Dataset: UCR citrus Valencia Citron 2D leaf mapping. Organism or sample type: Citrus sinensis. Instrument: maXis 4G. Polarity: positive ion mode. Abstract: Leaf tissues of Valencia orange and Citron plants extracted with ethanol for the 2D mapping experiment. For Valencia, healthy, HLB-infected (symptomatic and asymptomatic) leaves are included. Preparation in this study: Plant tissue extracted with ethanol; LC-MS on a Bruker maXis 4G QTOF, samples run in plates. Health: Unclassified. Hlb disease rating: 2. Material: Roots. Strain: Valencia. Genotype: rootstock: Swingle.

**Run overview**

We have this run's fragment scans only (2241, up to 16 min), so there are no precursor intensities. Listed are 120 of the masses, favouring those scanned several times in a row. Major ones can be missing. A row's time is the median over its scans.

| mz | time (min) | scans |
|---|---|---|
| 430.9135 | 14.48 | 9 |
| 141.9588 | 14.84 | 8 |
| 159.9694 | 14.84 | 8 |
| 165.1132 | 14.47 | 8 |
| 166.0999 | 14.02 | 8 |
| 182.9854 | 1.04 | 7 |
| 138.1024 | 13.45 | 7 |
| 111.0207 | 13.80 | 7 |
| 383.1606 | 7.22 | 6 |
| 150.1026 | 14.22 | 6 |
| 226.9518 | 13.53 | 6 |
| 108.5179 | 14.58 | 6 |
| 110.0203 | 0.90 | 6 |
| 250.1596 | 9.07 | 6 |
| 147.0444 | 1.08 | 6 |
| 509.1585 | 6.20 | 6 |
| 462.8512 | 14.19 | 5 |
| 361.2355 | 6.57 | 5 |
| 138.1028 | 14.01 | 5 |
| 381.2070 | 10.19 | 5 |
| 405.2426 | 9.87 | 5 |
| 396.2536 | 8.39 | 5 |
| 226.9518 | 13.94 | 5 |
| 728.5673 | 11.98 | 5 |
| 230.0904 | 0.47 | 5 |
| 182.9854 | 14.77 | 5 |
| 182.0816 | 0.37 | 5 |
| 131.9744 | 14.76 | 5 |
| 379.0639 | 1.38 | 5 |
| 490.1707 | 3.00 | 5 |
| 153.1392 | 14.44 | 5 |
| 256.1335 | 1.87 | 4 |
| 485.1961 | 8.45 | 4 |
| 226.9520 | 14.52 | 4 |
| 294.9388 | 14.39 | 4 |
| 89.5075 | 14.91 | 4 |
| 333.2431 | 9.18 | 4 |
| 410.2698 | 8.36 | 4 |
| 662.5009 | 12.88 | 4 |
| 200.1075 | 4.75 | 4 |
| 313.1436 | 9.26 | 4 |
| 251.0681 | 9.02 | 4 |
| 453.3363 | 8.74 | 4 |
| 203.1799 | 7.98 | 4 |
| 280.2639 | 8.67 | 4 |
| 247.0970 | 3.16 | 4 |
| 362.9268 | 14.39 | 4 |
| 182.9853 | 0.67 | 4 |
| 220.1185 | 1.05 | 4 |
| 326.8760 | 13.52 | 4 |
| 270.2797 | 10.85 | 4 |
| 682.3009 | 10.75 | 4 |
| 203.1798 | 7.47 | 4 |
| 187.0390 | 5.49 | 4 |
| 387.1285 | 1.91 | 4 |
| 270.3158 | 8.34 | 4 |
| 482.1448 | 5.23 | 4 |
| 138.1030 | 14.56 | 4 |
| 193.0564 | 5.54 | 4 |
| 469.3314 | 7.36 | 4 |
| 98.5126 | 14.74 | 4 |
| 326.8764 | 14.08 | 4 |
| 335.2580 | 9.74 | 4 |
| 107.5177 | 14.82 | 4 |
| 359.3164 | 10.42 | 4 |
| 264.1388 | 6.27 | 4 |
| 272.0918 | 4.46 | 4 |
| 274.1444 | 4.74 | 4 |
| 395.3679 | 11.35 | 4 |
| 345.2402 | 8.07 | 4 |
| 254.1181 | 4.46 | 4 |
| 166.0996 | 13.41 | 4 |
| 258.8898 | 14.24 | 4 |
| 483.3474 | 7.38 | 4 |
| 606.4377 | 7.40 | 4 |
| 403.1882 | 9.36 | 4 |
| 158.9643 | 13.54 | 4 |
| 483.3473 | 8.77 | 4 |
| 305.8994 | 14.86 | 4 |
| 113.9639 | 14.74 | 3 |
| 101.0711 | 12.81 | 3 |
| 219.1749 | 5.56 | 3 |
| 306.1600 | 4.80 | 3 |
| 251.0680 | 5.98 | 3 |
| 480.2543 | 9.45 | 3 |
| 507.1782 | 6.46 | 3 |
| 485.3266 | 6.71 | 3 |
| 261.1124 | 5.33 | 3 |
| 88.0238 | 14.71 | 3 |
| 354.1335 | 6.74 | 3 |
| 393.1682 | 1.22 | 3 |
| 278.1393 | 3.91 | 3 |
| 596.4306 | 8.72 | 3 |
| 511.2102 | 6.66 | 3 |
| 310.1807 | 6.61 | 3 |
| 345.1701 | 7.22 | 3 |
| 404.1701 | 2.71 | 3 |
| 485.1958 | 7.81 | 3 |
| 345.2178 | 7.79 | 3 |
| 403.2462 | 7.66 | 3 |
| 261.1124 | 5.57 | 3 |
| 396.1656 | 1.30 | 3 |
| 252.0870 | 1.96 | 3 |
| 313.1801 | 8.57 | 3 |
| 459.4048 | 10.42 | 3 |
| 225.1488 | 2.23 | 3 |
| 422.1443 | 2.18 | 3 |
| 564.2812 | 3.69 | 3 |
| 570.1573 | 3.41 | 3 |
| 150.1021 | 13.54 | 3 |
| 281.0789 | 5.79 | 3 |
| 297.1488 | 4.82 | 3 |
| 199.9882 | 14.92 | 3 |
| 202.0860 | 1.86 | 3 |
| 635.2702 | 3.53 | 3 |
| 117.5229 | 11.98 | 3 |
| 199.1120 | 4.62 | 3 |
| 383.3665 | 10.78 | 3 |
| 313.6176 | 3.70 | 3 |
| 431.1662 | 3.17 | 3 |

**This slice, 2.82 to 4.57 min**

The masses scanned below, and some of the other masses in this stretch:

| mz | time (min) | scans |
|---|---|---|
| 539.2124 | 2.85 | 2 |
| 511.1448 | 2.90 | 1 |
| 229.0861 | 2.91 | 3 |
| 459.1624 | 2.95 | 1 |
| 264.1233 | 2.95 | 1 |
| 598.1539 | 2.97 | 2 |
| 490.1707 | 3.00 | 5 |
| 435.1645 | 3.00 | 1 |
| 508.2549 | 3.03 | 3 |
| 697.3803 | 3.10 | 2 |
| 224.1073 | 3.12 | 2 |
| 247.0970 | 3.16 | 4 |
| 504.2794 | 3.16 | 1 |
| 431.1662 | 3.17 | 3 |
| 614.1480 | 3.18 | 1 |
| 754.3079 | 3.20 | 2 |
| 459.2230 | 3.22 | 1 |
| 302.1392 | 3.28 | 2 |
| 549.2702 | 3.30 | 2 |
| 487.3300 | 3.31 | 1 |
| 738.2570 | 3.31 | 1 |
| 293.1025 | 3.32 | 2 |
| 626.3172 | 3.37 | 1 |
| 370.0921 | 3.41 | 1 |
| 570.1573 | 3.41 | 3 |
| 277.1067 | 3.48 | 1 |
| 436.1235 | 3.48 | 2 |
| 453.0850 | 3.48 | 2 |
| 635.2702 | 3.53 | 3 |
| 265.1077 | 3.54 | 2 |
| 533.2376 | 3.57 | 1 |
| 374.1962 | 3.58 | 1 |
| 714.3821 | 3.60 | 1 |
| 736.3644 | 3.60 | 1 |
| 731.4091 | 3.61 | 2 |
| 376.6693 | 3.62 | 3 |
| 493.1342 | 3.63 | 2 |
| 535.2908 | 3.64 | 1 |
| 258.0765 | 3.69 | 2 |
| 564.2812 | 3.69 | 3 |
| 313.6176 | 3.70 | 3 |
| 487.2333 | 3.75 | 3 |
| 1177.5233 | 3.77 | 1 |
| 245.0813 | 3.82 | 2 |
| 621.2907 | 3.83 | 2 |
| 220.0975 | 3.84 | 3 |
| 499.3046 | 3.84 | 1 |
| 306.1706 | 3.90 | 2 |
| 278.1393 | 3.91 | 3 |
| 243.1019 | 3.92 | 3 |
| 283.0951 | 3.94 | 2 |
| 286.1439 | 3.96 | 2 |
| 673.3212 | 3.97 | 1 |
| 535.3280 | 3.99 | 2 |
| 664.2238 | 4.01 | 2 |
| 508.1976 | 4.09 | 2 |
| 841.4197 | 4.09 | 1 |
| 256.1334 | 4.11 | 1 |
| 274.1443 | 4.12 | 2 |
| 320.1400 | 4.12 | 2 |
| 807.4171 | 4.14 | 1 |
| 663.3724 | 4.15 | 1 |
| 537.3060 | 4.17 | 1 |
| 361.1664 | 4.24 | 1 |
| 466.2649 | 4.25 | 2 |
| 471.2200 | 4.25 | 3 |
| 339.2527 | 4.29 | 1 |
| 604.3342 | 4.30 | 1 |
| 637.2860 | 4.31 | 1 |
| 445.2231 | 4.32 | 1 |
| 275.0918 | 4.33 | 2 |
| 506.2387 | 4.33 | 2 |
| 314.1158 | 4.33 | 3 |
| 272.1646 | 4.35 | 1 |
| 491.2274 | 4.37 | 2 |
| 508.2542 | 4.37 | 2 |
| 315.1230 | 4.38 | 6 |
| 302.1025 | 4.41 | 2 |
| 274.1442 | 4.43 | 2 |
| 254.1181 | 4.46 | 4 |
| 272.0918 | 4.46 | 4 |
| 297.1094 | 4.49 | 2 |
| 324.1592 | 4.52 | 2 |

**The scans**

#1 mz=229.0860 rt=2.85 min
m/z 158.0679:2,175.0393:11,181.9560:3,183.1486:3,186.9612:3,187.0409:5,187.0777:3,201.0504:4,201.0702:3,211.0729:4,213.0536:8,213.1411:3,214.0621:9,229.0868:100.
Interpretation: Fragments: 213.0536 C13H9O3+, 187.0409 C11H7O3+, 175.0393 C10H7O3+. Ion C14H13O3+, likely [M+H]+ of C14H12O3; structure open.

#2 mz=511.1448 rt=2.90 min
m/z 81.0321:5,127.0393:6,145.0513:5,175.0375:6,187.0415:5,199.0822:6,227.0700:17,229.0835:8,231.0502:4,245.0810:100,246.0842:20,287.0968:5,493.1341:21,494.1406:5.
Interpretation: Assigned product ions: 493.1341 C23H25O12+, 245.0810 C14H13O4+, 227.0700 C14H11O3+, 199.0822 C6H15O7+. Ion C23H27O13+, likely [M+H]+ of C23H26O13; structure open. Class: Coumarins and derivatives.
Candidates for C23H26O13 [M+H]+, with the chance of each:
  CC1(C)Oc2ccc3ccc(=O)oc3c2C(O)C1OC1OC(COC(=O)CC(=O)O)C(O)C(O)C1O (in silico) 14%
  not listed 86%

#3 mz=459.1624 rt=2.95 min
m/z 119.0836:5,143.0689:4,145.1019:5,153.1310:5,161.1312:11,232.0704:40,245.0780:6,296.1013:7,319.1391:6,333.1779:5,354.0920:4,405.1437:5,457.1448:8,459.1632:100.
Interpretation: Assigned ions: 245.0780 C12H14NaO4+, 145.1019 C11H13+. Best ion formula, uncertain: C22H28NaO9+.
Candidates for C22H28O9 [M+Na]+, with the chance of each:
  COc1cc(C2OC(c3cc(OC)c(O)c(OC)c3)C(CO)C2CO)cc(OC)c1O 8%
  COc1cc(C(O)C(CO)Oc2c(OC)cc(C=CCO)cc2OC)cc(OC)c1O 7%
  COc1cc(CC2CO2)cc(OC)c1OC(C)C(O)c1cc(OC)c(OC)c(O)c1O (in silico) 5%
  not listed 80%

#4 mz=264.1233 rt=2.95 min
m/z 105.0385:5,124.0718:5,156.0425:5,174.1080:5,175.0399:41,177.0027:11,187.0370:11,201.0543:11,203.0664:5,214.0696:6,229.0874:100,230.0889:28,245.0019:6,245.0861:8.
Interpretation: The ion is C14H18NO4+.

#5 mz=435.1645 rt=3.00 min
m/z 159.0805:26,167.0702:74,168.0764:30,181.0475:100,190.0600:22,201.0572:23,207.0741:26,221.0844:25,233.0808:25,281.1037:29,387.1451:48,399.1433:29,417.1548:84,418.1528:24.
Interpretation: Losses from the precursor: H2O to 417.1548, 2 H2O to 399.1433. Formula candidates: C23H23N4O5+, score 0.27.

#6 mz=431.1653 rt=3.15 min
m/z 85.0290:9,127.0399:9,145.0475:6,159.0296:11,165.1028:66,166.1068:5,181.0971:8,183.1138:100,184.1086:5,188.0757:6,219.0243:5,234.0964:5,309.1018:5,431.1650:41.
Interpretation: Fragments: 183.1138 C9H15N2O2+, 165.1028 C9H13N2O+. Best ion formula, uncertain: C18H27N2O10+.

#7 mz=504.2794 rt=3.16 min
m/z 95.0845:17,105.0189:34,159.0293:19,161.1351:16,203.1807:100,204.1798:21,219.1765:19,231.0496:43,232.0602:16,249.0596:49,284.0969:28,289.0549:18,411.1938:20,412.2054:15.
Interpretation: Assigned ions: 249.0596 C9H13O8+, 231.0496 C9H11O7+, 203.1807 C15H23+, 105.0189 C3H5O4+. Best ion formula, uncertain: C24H42NO10+.

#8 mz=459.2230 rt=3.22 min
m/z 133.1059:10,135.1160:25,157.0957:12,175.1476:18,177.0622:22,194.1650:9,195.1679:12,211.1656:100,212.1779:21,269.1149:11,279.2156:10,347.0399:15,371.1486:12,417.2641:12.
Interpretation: Losses from the precursor: C12H20O10 to 135.1160. The ion is C22H35O10+. A better scan would help confirm this. Some main peaks are unassigned, so the spectrum may be mixed.

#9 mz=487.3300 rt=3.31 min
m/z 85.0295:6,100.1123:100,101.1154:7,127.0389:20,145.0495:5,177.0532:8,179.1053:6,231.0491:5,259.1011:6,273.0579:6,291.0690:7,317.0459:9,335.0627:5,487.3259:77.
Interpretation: Low-mass fragments fit 100.1123 C6H14N+, 85.0295 C4H5O2+.

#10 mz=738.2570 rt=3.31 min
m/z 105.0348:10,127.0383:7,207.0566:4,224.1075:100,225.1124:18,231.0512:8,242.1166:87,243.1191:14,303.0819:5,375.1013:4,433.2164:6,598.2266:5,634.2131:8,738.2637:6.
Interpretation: Formula candidates: C41H40NO12+, score 0.15.

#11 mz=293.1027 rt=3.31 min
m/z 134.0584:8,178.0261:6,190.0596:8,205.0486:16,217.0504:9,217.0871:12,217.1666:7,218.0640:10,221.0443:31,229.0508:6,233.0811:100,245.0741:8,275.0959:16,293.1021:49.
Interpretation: Fragments: 233.0811 C13H13O4+, 229.0508 C13H9O4+, 221.0443 C11H9O5+, 217.0871 C13H13O3+, 217.0504 C12H9O4+, 205.0486 C11H9O4+. Ion C15H17O6+, likely [M+H]+ of C15H16O6; structure open. Class: Coumarins and derivatives.
Candidates for C15H16O6 [M+H]+, with the chance of each:
  Grandmarin, COc1cc2c(c3oc(=O)ccc13)C(O)C(O)C(C)(C)O2 31%
  not listed 69%

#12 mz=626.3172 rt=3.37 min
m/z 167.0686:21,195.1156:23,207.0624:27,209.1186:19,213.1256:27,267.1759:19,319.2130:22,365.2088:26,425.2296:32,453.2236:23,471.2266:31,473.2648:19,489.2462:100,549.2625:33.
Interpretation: Unknown.

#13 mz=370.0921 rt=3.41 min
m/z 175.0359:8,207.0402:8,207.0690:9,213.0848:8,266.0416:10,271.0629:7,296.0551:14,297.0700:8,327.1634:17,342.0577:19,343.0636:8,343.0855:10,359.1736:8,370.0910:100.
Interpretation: No annotation.

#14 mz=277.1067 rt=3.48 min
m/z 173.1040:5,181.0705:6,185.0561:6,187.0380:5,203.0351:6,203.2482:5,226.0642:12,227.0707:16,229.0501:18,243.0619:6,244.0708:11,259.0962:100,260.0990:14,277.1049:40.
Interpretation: Fragment formulas: 259.0962 C15H15O4+, 229.0501 C13H9O4+, 227.0707 C14H11O3+, 203.0351 C11H7O4+, 187.0380 C11H7O3+. Ion C15H17O5+, likely [M+H]+ of C15H16O5; structure open.

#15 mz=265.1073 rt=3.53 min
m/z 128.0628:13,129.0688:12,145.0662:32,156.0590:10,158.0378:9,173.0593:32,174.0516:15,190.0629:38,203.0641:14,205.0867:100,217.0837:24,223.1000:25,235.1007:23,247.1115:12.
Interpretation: Assigned ions: 205.0867 C12H13O3+, 173.0593 C11H9O2+, 145.0662 C10H9O+, 129.0688 C10H9+. The ion is C14H17O5+.

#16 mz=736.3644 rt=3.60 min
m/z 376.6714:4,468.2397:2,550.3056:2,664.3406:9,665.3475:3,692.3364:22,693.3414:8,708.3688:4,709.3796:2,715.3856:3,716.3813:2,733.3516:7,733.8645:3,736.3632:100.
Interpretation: Ion C35H51N7NaO9+, likely [M+Na]+ of C35H51N7O9; structure open.

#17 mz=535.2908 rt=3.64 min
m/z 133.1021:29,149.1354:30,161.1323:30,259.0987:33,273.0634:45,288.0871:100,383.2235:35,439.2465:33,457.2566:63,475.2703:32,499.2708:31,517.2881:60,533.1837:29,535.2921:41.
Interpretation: Losses from the precursor: 2 H2O to 499.2708, C2H4O2 to 475.2703. Fragments: 457.2566 C27H37O6+, 439.2465 C27H35O5+, 383.2235 C24H31O4+, 273.0634 C11H13O8+. Best ion formula, uncertain: C29H43O9+.

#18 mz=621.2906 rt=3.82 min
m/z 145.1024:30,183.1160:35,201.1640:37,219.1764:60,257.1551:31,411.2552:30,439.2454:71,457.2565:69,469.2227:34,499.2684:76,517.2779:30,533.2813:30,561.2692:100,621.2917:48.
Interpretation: Losses from the precursor: C2H4O2 to 561.2692. Low-mass fragments fit 145.1024 C11H13+.

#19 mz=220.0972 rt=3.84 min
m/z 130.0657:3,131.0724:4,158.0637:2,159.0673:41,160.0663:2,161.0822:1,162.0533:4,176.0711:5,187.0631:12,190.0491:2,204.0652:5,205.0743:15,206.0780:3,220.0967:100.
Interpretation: Assigned ions: 204.0652 C11H10NO3+, 176.0711 C10H10NO2+. The ion is C12H14NO3+.

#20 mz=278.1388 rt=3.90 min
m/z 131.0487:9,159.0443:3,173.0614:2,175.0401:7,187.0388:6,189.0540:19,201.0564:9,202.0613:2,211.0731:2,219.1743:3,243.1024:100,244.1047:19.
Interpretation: Assigned product ions: 243.1024 C15H15O3+, 201.0564 C12H9O3+, 189.0540 C11H9O3+, 131.0487 C9H7O+. Ion C15H20NO4+, likely [M+NH4]+ of C15H16O4; structure open. Class: Coumarins and derivatives.

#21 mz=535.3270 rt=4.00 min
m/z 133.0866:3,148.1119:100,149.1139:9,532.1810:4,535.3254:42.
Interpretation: [M+H]+ of C31H42N4O4; a weak lead is Sanjoinine A, CC(C)CC1N=C(O)C(NC(=O)C(Cc2ccccc2)N(C)C)C(C(C)C)Oc2ccc(cc2)C=CN=C1O or something close to it.
Candidates for C31H42N4O4 [M+H]+, with the chance of each:
  Sanjoinine A, CC(C)CC1N=C(O)C(NC(=O)C(Cc2ccccc2)N(C)C)C(C(C)C)Oc2ccc(cc2)C=CN=C1O 19%
  Sanjoinine Ah1, CCC(C)C1NC(=O)C(NC(=O)C(Cc2ccccc2)N(C)C)C(C(C)C)Oc2ccc(cc2)C=CNC1=O 5%
  not listed 76%

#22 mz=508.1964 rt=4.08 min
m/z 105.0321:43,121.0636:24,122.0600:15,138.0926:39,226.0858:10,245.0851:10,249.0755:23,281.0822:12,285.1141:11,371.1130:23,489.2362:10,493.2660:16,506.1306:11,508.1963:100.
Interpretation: Low-mass fragments fit 138.0926 C8H12NO+. Formula candidates: C28H30NO8+, score 0.21.

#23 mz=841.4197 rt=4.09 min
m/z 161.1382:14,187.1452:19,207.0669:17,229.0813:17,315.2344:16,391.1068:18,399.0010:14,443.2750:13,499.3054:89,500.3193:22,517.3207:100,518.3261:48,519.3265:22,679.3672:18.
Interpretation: Losses from the precursor: C6H10O5 to 679.3672. Assigned ions: 679.3672 C36H55O12+, 499.3054 C30H43O6+, 391.1068 C12H23O14+, 207.0669 C11H11O4+. Best ion formula, uncertain: C42H65O17+.
Candidates for C42H64O17 [M+H]+, with the chance of each:
  CC(C)(O)CCC(=O)C(C)(O)C1C(O)CC2(C)C3CC=C4C(C=C(OC5OC(CO)C(OC6OC(CO)C(O)C(O)C6O)C(O)C5O)C(=O)C4(C)C)C3(C)C(=O)CC12C 20%
  CC(C)(O)CCC(=O)C(C)(O)C1C(O)CC2(C)C3CC=C4C(C=C(OC5OC(CO)C(O)C(O)C5OC5OC(CO)C(O)C(O)C5O)C(=O)C4(C)C)C3(C)C(=O)CC12C 4%
  not listed 76%

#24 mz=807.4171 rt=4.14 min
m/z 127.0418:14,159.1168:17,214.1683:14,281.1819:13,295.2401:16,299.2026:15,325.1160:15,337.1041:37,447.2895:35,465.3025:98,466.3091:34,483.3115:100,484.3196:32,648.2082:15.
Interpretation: Losses from the precursor: C12H20O10 to 483.3115. Best ion formula, uncertain: C42H63O15+.

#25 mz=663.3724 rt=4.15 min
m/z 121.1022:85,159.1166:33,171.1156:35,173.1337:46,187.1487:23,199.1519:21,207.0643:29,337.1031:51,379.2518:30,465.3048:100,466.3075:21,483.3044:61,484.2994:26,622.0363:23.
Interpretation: Fragments: 379.2518 C22H35O5+, 207.0643 C11H11O4+, 173.1337 C13H17+, 171.1156 C13H15+, 159.1166 C12H15+, 121.1022 C9H13+. Best ion formula, uncertain: C36H55O11+.

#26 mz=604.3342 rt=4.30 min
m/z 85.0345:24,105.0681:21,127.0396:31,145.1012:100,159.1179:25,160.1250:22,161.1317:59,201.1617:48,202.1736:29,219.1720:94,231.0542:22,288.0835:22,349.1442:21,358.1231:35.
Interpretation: Fragment formulas: 161.1317 C12H17+, 145.1012 C11H13+. Best ion formula, uncertain: C29H50NO12+.

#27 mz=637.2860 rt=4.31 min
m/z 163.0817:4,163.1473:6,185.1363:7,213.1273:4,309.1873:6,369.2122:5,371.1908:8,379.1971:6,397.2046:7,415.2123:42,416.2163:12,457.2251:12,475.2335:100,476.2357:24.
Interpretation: Peaks explained: 475.2335 C26H35O8+, 415.2123 C24H31O6+. Ion C32H45O13+, likely [M+H]+ of C32H44O13; structure open.

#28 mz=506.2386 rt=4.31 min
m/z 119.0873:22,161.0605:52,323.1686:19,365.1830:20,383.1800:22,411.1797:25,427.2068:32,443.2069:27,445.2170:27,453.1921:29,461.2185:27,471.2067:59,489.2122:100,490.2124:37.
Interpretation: The ion is C26H36NO9+.

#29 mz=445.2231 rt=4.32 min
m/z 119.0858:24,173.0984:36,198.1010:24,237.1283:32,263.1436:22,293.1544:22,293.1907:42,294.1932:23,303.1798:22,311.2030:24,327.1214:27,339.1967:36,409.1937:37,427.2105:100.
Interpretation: Losses from the precursor: H2O to 427.2105. Fragment formulas: 427.2105 C25H31O6+, 293.1907 C21H25O+. Best ion formula, uncertain: C25H33O7+.

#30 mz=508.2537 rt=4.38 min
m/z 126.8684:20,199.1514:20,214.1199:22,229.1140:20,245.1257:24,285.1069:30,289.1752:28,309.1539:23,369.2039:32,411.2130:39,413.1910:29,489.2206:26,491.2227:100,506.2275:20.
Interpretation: Best ion formula, uncertain: C26H38NO9+. This ion alone may not settle the call.

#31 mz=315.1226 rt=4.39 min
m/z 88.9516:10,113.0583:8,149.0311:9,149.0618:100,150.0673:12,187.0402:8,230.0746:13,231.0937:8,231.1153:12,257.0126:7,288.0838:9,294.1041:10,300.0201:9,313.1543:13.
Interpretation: The ion is C18H19O5+. A better scan would help confirm this. Some main peaks are unassigned, so the spectrum may be mixed.

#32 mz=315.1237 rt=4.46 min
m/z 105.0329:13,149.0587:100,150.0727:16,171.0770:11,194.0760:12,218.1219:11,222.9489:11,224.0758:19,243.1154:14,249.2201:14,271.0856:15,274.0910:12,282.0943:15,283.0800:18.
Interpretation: Assigned ions: 149.0587 C9H9O2+, 105.0329 C7H5O+. [M+H]+ of C18H18O5; a weak lead is Diethylene glycol dibenzoate, O=C(OCCOCCOC(=O)c1ccccc1)c1ccccc1 or something close to it. Some main peaks are unassigned, so the spectrum may be mixed.

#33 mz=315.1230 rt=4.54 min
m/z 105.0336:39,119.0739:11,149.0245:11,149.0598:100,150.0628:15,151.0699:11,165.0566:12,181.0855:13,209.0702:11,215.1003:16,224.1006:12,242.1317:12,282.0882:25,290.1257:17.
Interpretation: Peaks explained: 149.0598 C9H9O2+, 105.0336 C7H5O+. Tentatively Diethylene glycol dibenzoate, O=C(OCCOCCOC(=O)c1ccccc1)c1ccccc1 (C18H18O5, [M+H]+).
Candidates for C18H18O5 [M+H]+, with the chance of each:
  Diethylene glycol dibenzoate, O=C(OCCOCCOC(=O)c1ccccc1)c1ccccc1 52%
  not listed 48%

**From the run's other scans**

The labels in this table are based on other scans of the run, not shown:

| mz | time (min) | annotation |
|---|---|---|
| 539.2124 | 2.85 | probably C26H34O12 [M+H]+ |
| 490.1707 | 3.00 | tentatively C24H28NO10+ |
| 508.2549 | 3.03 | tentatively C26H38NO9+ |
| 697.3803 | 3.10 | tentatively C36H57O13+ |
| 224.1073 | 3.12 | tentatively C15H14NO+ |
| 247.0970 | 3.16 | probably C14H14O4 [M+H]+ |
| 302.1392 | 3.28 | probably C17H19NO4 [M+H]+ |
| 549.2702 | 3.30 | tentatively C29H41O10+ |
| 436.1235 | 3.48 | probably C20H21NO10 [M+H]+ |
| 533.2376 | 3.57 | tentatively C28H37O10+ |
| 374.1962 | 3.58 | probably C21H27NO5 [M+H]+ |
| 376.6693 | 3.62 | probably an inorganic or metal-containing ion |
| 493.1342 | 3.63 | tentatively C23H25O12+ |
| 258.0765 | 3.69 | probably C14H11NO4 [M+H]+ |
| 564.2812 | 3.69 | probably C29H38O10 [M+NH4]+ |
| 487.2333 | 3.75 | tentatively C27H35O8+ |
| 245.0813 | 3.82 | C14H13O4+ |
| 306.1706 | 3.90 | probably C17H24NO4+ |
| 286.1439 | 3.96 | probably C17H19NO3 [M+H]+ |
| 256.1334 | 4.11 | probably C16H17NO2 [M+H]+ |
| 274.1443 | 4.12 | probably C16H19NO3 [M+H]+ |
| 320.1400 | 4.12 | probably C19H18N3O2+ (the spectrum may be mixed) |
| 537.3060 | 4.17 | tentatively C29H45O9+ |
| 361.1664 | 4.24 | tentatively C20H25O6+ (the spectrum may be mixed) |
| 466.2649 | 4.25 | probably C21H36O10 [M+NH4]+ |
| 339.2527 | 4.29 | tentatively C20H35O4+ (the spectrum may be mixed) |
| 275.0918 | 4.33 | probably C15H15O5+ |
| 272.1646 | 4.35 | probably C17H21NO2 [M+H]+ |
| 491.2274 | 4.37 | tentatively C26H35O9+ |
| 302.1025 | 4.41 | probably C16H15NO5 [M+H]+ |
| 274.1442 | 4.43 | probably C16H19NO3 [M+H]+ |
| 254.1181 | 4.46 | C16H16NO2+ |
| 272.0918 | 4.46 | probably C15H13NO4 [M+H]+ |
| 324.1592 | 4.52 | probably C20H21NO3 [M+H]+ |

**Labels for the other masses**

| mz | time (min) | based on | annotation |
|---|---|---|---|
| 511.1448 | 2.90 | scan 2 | probably C23H26O13 [M+H]+ |
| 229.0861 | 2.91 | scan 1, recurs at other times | probably C14H12O3 [M+H]+ (perhaps background, or a peak's tail) |
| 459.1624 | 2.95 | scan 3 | tentatively C22H28NaO9+ |
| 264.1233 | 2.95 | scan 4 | C14H18NO4+ |
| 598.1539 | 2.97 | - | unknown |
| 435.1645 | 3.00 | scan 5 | unknown |
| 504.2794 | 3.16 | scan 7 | tentatively C24H42NO10+ |
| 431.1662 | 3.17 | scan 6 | tentatively C18H27N2O10+ |
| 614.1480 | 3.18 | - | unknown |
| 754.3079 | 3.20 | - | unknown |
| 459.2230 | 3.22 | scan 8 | probably C22H35O10+ (the spectrum may be mixed) |
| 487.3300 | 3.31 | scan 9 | unknown |
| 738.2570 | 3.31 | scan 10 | unknown |
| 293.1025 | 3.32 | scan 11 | probably C15H16O6 [M+H]+ |
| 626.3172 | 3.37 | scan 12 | unknown |
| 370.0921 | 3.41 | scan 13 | unknown |
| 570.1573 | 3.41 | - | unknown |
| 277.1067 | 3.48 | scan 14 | probably C15H16O5 [M+H]+ |
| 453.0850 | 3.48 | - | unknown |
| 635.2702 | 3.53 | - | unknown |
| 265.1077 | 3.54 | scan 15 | C14H17O5+ |
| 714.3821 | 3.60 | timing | probably [M+H]+ of the molecule that gives 736.3644 (C35H51N7O9) |
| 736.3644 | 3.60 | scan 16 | probably C35H51N7O9 [M+Na]+ |
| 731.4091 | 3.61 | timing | probably [M+NH4]+ of the molecule that gives 736.3644 (C35H51N7O9) |
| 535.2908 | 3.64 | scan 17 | tentatively C29H43O9+ |
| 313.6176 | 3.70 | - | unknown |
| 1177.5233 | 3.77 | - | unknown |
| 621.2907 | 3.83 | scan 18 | unknown |
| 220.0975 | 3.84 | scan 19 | C12H14NO3+ |
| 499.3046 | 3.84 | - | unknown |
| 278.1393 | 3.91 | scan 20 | probably C15H16O4 [M+NH4]+ |
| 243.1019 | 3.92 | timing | probably [M+H-H2O]+ of the molecule that gives 278.1393 (C15H16O4) |
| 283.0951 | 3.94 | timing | probably [M+Na]+ of the molecule that gives 278.1393 (C15H16O4) |
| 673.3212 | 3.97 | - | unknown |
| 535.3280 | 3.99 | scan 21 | tentatively Sanjoinine A or an isomer, C31H42N4O4 [M+H]+ |
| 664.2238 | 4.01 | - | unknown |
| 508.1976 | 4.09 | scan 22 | unknown |
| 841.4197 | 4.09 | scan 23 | tentatively C42H65O17+ |
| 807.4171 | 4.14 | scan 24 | tentatively C42H63O15+ |
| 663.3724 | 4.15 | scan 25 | tentatively C36H55O11+ |
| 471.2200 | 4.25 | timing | probably [M+Na]+ of the molecule that gives 466.2649 (C21H36O10) |
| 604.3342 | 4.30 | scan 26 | tentatively C29H50NO12+ |
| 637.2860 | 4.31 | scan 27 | probably C32H44O13 [M+H]+ |
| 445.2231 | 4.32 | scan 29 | tentatively C25H33O7+ |
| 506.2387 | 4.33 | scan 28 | C26H36NO9+ |
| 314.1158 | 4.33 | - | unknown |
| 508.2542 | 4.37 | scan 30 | tentatively C26H38NO9+ |
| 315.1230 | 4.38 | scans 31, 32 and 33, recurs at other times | tentatively Diethylene glycol dibenzoate or an isomer, C18H18O5 [M+H]+ (the spectrum may be mixed), usually a lab contaminant (perhaps background, or a peak's tail) |
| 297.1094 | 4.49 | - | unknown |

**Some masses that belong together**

- At 3.60 min, 3 masses probably come from one molecule, C35H51N7O9: 736.3644 [M+Na]+, 714.3821 [M+H]+ and 731.4091 [M+NH4]+.
- At 3.91 min, 3 masses probably come from one molecule, C15H16O4: 278.1393 [M+NH4]+, 283.0951 [M+Na]+ and 243.1019 [M+H-H2O]+.
- At 4.25 min, 2 masses probably come from one molecule, C21H36O10: 466.2649 [M+NH4]+ and 471.2200 [M+Na]+.